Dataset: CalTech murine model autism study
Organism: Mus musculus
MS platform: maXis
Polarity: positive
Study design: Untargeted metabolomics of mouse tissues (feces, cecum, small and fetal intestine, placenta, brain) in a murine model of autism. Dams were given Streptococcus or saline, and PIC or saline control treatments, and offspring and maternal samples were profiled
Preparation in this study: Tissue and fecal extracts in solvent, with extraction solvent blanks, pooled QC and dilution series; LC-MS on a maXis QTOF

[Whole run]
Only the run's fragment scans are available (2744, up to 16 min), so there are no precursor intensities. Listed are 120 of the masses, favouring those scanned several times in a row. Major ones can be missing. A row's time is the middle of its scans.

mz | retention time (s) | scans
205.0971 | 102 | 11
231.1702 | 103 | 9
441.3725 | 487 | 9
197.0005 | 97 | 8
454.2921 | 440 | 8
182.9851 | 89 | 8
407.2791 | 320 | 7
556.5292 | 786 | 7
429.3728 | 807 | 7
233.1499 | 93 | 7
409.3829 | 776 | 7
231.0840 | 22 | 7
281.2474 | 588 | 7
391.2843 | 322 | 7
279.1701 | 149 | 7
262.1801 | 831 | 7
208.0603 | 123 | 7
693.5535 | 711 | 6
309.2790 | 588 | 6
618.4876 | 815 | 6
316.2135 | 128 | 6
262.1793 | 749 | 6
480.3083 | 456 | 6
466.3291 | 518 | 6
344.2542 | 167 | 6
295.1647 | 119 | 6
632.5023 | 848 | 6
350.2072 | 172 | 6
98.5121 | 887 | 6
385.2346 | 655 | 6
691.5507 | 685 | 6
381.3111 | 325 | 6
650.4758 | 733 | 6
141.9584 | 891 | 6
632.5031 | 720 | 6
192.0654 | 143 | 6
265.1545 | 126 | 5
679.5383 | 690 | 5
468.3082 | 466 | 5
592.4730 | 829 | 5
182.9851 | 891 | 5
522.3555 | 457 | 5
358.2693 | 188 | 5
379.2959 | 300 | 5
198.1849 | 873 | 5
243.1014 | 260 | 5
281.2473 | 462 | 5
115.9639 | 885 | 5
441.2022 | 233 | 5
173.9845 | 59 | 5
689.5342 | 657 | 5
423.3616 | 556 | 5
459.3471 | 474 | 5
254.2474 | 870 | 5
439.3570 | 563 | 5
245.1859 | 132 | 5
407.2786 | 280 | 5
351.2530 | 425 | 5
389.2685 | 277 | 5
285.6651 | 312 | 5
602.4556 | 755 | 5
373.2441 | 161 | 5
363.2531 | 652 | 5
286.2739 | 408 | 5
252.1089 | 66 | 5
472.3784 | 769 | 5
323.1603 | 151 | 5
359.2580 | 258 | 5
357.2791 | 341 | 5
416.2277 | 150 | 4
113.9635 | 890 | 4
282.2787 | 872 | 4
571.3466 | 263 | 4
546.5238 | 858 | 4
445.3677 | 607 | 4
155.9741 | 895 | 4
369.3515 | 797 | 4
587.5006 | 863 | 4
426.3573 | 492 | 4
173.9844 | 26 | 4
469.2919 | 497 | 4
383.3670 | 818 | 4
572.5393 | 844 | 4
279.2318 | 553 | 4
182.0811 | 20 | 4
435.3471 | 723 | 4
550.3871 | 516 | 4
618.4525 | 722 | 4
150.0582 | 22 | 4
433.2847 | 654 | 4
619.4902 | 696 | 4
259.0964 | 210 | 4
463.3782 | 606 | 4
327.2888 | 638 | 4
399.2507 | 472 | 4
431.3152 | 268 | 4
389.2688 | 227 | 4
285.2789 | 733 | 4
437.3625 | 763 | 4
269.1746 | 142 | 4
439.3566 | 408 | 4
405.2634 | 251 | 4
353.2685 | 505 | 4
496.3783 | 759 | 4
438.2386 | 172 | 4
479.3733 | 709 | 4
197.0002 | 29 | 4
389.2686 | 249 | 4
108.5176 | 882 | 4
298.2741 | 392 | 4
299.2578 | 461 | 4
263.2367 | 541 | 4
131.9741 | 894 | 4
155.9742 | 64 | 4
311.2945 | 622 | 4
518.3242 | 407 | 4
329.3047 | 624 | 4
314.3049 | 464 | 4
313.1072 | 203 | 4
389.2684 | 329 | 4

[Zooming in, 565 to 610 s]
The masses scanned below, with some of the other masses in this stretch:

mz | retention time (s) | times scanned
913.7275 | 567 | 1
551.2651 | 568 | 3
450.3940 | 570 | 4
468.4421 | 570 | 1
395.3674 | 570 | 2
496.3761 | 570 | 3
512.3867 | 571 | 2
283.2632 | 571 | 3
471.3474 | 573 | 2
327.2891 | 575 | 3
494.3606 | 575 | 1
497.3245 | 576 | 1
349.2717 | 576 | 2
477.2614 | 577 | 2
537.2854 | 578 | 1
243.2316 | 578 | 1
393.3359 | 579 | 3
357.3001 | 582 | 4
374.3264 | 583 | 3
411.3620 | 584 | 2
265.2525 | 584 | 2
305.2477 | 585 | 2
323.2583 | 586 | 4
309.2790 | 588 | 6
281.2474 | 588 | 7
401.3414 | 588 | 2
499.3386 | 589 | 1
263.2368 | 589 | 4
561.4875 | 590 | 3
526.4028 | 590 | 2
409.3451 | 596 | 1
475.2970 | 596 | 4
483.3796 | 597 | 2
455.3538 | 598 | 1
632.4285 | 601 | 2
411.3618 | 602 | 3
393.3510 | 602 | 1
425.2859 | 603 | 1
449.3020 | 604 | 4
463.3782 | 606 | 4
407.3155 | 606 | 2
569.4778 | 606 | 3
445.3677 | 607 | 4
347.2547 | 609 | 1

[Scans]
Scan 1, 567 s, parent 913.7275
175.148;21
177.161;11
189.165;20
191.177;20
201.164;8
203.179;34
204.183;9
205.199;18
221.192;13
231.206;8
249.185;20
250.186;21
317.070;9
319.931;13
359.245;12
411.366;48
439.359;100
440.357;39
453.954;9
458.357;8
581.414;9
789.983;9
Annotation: Best ion formula, uncertain: C60H97O6+.

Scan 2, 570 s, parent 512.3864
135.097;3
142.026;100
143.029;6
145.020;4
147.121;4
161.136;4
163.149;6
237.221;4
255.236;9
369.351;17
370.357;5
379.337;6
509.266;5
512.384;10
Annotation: Likely formula C29H54NO4P ([M+H]+, ion C29H55NO4P+). Likely class: Steroids and steroid derivatives. This scan alone may not settle the call.
Assigned peaks: 142.026 C2H9NO4P+; 369.351 C27H45+; 512.384 precursor
Candidates for C29H54NO4P [M+H]+, with the chance of each: CC(C)CCCC(C)C1CCC2C3CCC4CC(OP(=O)(O)OCCN)CCC4(C)C3CCC12C (in silico): 0.12; other: 0.88

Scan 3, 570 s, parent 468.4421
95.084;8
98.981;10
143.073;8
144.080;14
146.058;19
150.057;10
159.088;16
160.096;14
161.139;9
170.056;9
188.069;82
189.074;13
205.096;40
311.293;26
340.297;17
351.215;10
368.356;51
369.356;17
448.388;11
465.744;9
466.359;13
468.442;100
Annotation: Best ion formula, uncertain: C29H58NO3+. This scan alone may not settle the call.

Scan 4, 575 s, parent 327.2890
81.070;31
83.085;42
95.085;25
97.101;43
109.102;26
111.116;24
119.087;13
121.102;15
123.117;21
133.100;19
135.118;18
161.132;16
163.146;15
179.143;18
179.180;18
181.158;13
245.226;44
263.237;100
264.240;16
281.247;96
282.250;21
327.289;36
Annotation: Level 3: related to FA 18:2 ethyl ester, with +H2O (+18.0106 Da). 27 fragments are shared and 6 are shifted. That gives C20H39O3+. Probably water added: a hydrated form, or a less dehydrated ion of the same compound; the site is not known. Treat the relationship as a lead only.
Assigned peaks: 81.070 C6H9+; 83.085 C6H11+; 95.085 C7H11+; 97.101 C7H13+; 109.102 C8H13+; 111.116 C8H15+; 121.102 C9H13+; 123.117 C9H15+; 133.100 C10H13+; 161.132 C12H17+; 179.143 C12H19O+; 179.180 C13H23+; 181.158 C12H21O+; 245.226 C18H29+; 263.237 C18H31O+; 281.247 C18H33O2+; 327.289 precursor

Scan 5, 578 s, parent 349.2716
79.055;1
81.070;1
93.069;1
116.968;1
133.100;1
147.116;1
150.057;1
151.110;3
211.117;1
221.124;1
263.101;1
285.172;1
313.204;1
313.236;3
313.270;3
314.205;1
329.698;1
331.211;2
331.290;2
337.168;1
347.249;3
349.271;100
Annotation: Ion formula C20H38NaO3+; adduct and structure open. Another ion of the same compound would help confirm this.

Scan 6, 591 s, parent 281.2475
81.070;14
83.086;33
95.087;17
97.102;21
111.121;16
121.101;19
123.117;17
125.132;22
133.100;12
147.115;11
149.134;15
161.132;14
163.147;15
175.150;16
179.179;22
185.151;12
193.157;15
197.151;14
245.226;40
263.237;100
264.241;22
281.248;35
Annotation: Ion formula C18H33O2+; adduct and structure open. This scan alone may not settle the call.
Assigned peaks: 81.070 C6H9+; 83.086 C6H11+; 97.102 C7H13+; 121.101 C9H13+; 123.117 C9H15+; 125.132 C9H17+; 179.179 C13H23+; 245.226 C18H29+; 263.237 C18H31O+; 281.248 precursor

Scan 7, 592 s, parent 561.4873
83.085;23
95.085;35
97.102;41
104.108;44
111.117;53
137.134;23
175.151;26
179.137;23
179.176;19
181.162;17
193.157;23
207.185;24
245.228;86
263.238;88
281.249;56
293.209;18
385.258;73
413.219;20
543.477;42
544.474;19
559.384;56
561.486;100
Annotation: Ion formula C36H65O4+; adduct and structure open.

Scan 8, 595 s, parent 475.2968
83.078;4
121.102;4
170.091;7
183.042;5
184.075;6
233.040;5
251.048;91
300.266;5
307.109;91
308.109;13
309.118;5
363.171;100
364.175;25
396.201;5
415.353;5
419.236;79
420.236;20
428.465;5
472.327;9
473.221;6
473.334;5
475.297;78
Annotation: Likely formula C28H43O4P ([M+H]+, ion C28H44O4P+).

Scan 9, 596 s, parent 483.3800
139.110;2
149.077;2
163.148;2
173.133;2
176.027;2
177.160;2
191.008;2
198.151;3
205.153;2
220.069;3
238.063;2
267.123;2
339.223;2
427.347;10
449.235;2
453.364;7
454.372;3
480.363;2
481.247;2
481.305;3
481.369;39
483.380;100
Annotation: Best ion formula, uncertain: C30H52NaO3+. This scan alone may not settle the call.

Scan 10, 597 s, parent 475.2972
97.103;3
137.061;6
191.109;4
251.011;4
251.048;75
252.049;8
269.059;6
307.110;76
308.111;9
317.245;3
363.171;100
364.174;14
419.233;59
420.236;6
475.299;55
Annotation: Likely formula C28H43O4P ([M+H]+, ion C28H44O4P+).

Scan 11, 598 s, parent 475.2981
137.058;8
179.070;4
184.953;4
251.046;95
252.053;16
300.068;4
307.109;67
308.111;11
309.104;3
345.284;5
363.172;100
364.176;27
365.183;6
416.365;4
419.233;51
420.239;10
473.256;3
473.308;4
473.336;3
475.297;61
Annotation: Likely formula C28H43O4P ([M+H]+, ion C28H44O4P+). Likely class: Organic phosphoric acids and derivatives.
Assigned peaks: 251.046 C12H12O4P+; 307.109 C16H20O4P+; 363.172 C20H28O4P+; 419.233 C24H36O4P+; 475.297 precursor

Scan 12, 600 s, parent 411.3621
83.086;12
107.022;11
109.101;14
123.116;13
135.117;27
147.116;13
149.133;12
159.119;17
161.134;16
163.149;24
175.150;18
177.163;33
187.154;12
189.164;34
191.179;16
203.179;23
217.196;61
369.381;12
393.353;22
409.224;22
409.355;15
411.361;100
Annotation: Best ion formula, uncertain: C29H47O+.

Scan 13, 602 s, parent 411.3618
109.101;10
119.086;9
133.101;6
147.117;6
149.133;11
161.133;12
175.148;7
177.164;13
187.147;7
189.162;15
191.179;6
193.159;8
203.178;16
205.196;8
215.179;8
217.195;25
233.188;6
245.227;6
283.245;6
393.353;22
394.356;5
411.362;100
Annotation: Likely formula C29H46O ([M+H]+, ion C29H47O+). Likely class: Prenol lipids.
Assigned peaks: 109.101 C8H13+; 119.086 C9H11+; 133.101 C10H13+; 147.117 C11H15+; 149.133 C11H17+; 175.148 C13H19+; 177.164 C13H21+; 191.179 C14H23+; 193.159 C13H21O+; 205.196 C15H25+; 215.179 C16H23+; 217.195 C16H25+; 411.362 precursor
Candidates for C29H46O [M+H]+, with the chance of each: CC1(C)CCC2CCC3(C)C(=CCC4C5(C)CCC(=O)C(C)(C)C5CCC43C)C2C1: 0.29; CC1CCC2(C)CCC3(C)C(=CCC4C5(C)CCC(=O)C(C)C5CCC43C)C2C1C: 0.03; other: 0.68

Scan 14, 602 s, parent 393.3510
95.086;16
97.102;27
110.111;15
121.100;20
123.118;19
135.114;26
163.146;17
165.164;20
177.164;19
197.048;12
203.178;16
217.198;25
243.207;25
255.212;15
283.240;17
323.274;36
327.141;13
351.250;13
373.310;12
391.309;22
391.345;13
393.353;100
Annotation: Best ion formula, uncertain: C29H45+.

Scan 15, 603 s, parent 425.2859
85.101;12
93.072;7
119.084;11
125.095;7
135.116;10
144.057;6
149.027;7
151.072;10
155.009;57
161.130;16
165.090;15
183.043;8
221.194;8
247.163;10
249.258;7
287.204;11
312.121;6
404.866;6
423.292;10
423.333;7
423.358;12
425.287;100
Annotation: Low-mass fragments fit 135.116 C10H15+, 85.101 C6H13+. No formula scored well. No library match.

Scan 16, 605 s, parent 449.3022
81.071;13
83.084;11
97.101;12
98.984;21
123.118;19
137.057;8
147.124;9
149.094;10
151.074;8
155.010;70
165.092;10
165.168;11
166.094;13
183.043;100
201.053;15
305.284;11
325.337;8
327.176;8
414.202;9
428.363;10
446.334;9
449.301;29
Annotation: Low-mass fragments fit 147.124 C5H15N4O+, 97.101 C7H13+. No formula scored well. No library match.

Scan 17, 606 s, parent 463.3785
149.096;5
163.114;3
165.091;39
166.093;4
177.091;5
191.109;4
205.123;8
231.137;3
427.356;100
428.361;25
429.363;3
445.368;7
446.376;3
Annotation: Tentatively Cc1c(C)c2c(c(C)c1O)CCC(C)(CCCC(C)CCCC(C)(O)CCCC(C)(C)O)O2 or a related isomer (C29H50O4, [M+H]+). Likely class: Prenol lipids.
Assigned peaks: 149.096 C10H13O+; 165.091 C10H13O2+; 177.091 C11H13O2+; 205.123 C13H17O2+; 427.356 C29H47O2+; 445.368 C29H49O3+
Candidates for C29H50O4 [M+H]+, with the chance of each: Cc1c(C)c2c(c(C)c1O)CCC(C)(CCCC(C)CCCC(C)(O)CCCC(C)(C)O)O2: 0.37; CC1=C(C)C(=O)C(CCC(C)(O)CCCC(C)CCCC(C)CCCC(C)(C)O)=C(C)C1=O: 0.10; Cc1c(C)c2c(c(C)c1O)CCC(C)(CCCC(C)CC(O)CC(C)CCCC(C)(C)O)O2: 0.09; Cc1c(C)c2c(c(C)c1O)CC(O)C(C)(CCCC(C)CCCC(C)CCCC(C)CO)O2 (in silico): 0.04; other: 0.40

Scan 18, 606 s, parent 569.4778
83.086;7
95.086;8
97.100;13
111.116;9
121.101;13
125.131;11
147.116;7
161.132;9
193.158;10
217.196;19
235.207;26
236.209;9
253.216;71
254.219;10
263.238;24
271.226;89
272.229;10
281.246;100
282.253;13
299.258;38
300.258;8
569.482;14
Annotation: Best ion formula, uncertain: C34H65O6+.
Assigned peaks: 83.086 C6H11+; 95.086 C7H11+; 97.100 C7H13+; 121.101 C9H13+; 147.116 C11H15+; 161.132 C12H17+; 193.158 C13H21O+; 217.196 C16H25+; 253.216 C16H29O2+; 271.226 C16H31O3+; 299.258 C18H35O3+; 569.482 precursor

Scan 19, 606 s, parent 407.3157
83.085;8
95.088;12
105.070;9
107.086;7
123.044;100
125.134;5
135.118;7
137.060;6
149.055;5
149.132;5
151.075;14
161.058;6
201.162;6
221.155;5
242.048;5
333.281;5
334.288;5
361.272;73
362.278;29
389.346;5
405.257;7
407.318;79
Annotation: Low-mass fragments fit 149.132 C11H17+, 107.086 C8H11+, 105.070 C8H9+, 83.085 C6H11+. No formula scored well. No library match.

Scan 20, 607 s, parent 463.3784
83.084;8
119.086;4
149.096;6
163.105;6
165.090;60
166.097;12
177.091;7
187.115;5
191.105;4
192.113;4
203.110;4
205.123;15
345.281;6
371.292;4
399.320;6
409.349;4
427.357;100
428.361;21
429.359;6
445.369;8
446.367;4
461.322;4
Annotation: Best ion formula, uncertain: C29H51O4+. Another ion of the same compound would help confirm this.
Assigned peaks: 119.086 C9H11+; 149.096 C10H13O+; 165.090 C10H13O2+; 177.091 C11H13O2+; 205.123 C13H17O2+; 427.357 C29H47O2+; 445.369 C29H49O3+

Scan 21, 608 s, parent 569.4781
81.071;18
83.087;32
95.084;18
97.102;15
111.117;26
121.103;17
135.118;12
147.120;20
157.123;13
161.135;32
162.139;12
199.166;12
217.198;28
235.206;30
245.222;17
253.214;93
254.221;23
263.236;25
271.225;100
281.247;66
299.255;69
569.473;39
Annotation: Low-mass fragments fit 111.117 C8H15+. No formula scored well. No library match.

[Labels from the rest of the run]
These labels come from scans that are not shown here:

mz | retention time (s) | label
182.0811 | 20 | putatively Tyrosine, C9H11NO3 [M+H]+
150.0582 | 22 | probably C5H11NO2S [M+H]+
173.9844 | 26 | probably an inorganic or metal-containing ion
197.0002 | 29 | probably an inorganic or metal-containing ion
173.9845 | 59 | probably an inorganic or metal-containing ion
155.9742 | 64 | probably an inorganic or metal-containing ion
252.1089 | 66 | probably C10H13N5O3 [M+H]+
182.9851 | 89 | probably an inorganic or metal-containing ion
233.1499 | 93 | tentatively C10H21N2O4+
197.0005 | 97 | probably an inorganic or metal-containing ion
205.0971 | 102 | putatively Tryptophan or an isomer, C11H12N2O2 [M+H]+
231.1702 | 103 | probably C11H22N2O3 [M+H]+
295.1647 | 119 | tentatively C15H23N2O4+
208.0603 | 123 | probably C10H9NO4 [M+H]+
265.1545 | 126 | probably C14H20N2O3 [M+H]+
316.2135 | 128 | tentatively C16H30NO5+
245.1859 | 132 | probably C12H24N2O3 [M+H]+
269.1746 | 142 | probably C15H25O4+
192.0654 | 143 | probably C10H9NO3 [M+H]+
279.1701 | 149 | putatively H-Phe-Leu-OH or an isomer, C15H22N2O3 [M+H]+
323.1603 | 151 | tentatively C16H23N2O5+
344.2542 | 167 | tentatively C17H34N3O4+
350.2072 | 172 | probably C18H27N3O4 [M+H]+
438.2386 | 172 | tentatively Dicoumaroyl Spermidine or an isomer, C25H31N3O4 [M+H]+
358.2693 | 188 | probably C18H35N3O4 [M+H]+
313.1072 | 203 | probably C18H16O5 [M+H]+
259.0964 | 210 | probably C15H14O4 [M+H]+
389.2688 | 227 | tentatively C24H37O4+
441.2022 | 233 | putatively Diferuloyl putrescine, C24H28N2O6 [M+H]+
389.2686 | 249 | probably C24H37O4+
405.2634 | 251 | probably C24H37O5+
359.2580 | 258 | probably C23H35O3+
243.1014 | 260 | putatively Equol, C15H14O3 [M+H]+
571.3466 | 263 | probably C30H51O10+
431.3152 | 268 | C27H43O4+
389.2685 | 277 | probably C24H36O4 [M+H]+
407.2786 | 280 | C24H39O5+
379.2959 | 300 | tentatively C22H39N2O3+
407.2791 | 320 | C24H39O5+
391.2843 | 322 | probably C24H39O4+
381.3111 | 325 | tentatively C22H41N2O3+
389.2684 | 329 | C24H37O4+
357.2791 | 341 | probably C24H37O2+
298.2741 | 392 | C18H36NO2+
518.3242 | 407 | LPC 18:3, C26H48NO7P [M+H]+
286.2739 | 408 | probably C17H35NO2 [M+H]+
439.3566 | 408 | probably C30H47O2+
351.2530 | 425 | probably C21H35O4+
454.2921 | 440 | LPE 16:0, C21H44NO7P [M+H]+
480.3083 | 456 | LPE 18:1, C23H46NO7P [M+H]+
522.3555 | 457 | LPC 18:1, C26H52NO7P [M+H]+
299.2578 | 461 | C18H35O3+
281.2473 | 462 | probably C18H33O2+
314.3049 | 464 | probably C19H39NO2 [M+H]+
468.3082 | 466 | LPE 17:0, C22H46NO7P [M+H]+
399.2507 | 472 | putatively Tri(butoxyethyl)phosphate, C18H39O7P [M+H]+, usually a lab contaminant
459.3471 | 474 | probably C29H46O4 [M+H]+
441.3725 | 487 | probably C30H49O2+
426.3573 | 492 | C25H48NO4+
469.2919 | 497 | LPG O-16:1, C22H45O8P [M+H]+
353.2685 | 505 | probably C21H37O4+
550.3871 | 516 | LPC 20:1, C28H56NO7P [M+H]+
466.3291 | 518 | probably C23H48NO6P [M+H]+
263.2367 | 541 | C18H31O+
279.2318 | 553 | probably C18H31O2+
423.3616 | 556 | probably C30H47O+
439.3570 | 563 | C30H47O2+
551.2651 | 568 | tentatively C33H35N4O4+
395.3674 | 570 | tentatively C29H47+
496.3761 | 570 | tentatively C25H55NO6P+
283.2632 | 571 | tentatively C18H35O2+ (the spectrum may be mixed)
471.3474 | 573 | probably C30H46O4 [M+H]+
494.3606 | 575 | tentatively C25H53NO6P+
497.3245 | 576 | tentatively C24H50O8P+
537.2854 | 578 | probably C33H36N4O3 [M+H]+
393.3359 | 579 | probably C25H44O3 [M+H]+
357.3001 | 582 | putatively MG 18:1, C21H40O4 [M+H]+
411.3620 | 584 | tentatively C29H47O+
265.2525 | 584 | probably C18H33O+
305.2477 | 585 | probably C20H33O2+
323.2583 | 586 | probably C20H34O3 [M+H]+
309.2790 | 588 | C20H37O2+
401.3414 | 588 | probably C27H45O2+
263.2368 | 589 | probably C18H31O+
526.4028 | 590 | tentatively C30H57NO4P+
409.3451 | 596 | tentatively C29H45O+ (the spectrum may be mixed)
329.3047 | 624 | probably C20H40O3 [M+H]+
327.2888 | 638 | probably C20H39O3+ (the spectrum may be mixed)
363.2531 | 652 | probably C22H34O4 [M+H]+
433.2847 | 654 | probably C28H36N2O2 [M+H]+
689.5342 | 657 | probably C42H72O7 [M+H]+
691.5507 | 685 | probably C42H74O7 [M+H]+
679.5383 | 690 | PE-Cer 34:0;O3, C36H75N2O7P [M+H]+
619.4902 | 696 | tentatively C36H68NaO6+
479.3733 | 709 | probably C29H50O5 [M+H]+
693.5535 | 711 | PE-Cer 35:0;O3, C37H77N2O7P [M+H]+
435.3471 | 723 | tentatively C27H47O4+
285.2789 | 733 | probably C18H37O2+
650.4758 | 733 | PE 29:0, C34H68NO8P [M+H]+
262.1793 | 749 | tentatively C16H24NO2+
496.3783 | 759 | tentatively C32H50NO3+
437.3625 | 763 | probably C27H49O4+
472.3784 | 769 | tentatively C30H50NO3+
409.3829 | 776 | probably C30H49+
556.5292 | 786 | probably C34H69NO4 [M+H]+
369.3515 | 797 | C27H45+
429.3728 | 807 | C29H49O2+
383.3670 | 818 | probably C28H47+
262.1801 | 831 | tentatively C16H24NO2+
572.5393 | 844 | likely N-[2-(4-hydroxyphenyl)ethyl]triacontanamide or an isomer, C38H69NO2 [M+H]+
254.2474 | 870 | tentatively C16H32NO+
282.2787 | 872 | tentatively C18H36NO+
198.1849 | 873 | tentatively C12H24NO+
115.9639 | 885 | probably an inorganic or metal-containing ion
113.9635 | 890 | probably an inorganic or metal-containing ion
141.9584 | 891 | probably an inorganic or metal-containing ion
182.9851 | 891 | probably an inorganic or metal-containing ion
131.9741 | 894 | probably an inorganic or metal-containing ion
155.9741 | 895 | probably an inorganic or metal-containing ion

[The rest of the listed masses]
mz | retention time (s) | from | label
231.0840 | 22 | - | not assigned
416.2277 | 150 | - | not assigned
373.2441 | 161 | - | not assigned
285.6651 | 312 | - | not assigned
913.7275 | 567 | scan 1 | tentatively C60H97O6+
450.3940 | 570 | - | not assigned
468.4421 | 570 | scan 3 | tentatively C29H58NO3+
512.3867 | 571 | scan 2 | probably C29H54NO4P [M+H]+
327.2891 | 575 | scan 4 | C20H39O3+
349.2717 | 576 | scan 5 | probably C20H38NaO3+
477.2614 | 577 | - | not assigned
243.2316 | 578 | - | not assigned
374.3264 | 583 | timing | probably [M+NH4]+ of the molecule that gives 357.3001 (putatively MG 18:1)
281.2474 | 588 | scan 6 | probably C18H33O2+
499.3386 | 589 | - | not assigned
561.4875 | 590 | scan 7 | probably C36H65O4+
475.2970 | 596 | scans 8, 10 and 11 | probably C28H43O4P [M+H]+
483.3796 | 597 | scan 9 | tentatively C30H52NaO3+
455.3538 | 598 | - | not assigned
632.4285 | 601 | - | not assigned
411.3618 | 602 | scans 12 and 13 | probably C29H46O [M+H]+
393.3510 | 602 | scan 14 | tentatively C29H45+
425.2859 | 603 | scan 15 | not assigned
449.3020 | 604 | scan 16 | not assigned
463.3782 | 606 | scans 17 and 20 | tentatively Cc1c(C)c2c(c(C)c1O)CCC(C)(CCCC(C)CCCC(C)(O)CCCC(C)(C)O)O2 or an isomer, C29H50O4 [M+H]+
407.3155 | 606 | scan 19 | not assigned
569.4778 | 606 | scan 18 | tentatively C34H65O6+
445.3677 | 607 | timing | probably [M+H-H2O]+ of the molecule that gives 463.3782 (C29H50O4)
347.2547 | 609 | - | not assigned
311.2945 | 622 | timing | probably [M+H-H2O]+ of the molecule that gives 329.3047 (C20H40O3)
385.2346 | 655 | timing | probably [M+Na]+ of the molecule that gives 363.2531 (C22H34O4)
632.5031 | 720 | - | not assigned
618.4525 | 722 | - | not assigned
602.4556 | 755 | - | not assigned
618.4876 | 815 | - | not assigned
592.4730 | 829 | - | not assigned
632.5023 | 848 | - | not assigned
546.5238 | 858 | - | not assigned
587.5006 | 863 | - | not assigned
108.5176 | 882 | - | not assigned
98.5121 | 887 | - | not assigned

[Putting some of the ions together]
- At 582 s, 2 masses probably come from one molecule, putatively MG 18:1 (C21H40O4): 357.3001 [M+H]+ and 374.3264 [M+NH4]+.
- At 606 s, 2 masses probably come from one molecule, tentatively Cc1c(C)c2c(c(C)c1O)CCC(C)(CCCC(C)CCCC(C)(O)CCCC(C)(C)O)O2 or an isomer (C29H50O4): 463.3782 [M+H]+ and 445.3677 [M+H-H2O]+.
- At 624 s, 2 masses probably come from one molecule, C20H40O3: 329.3047 [M+H]+ and 311.2945 [M+H-H2O]+.
- At 652 s, 2 masses probably come from one molecule, C22H34O4: 363.2531 [M+H]+ and 385.2346 [M+Na]+.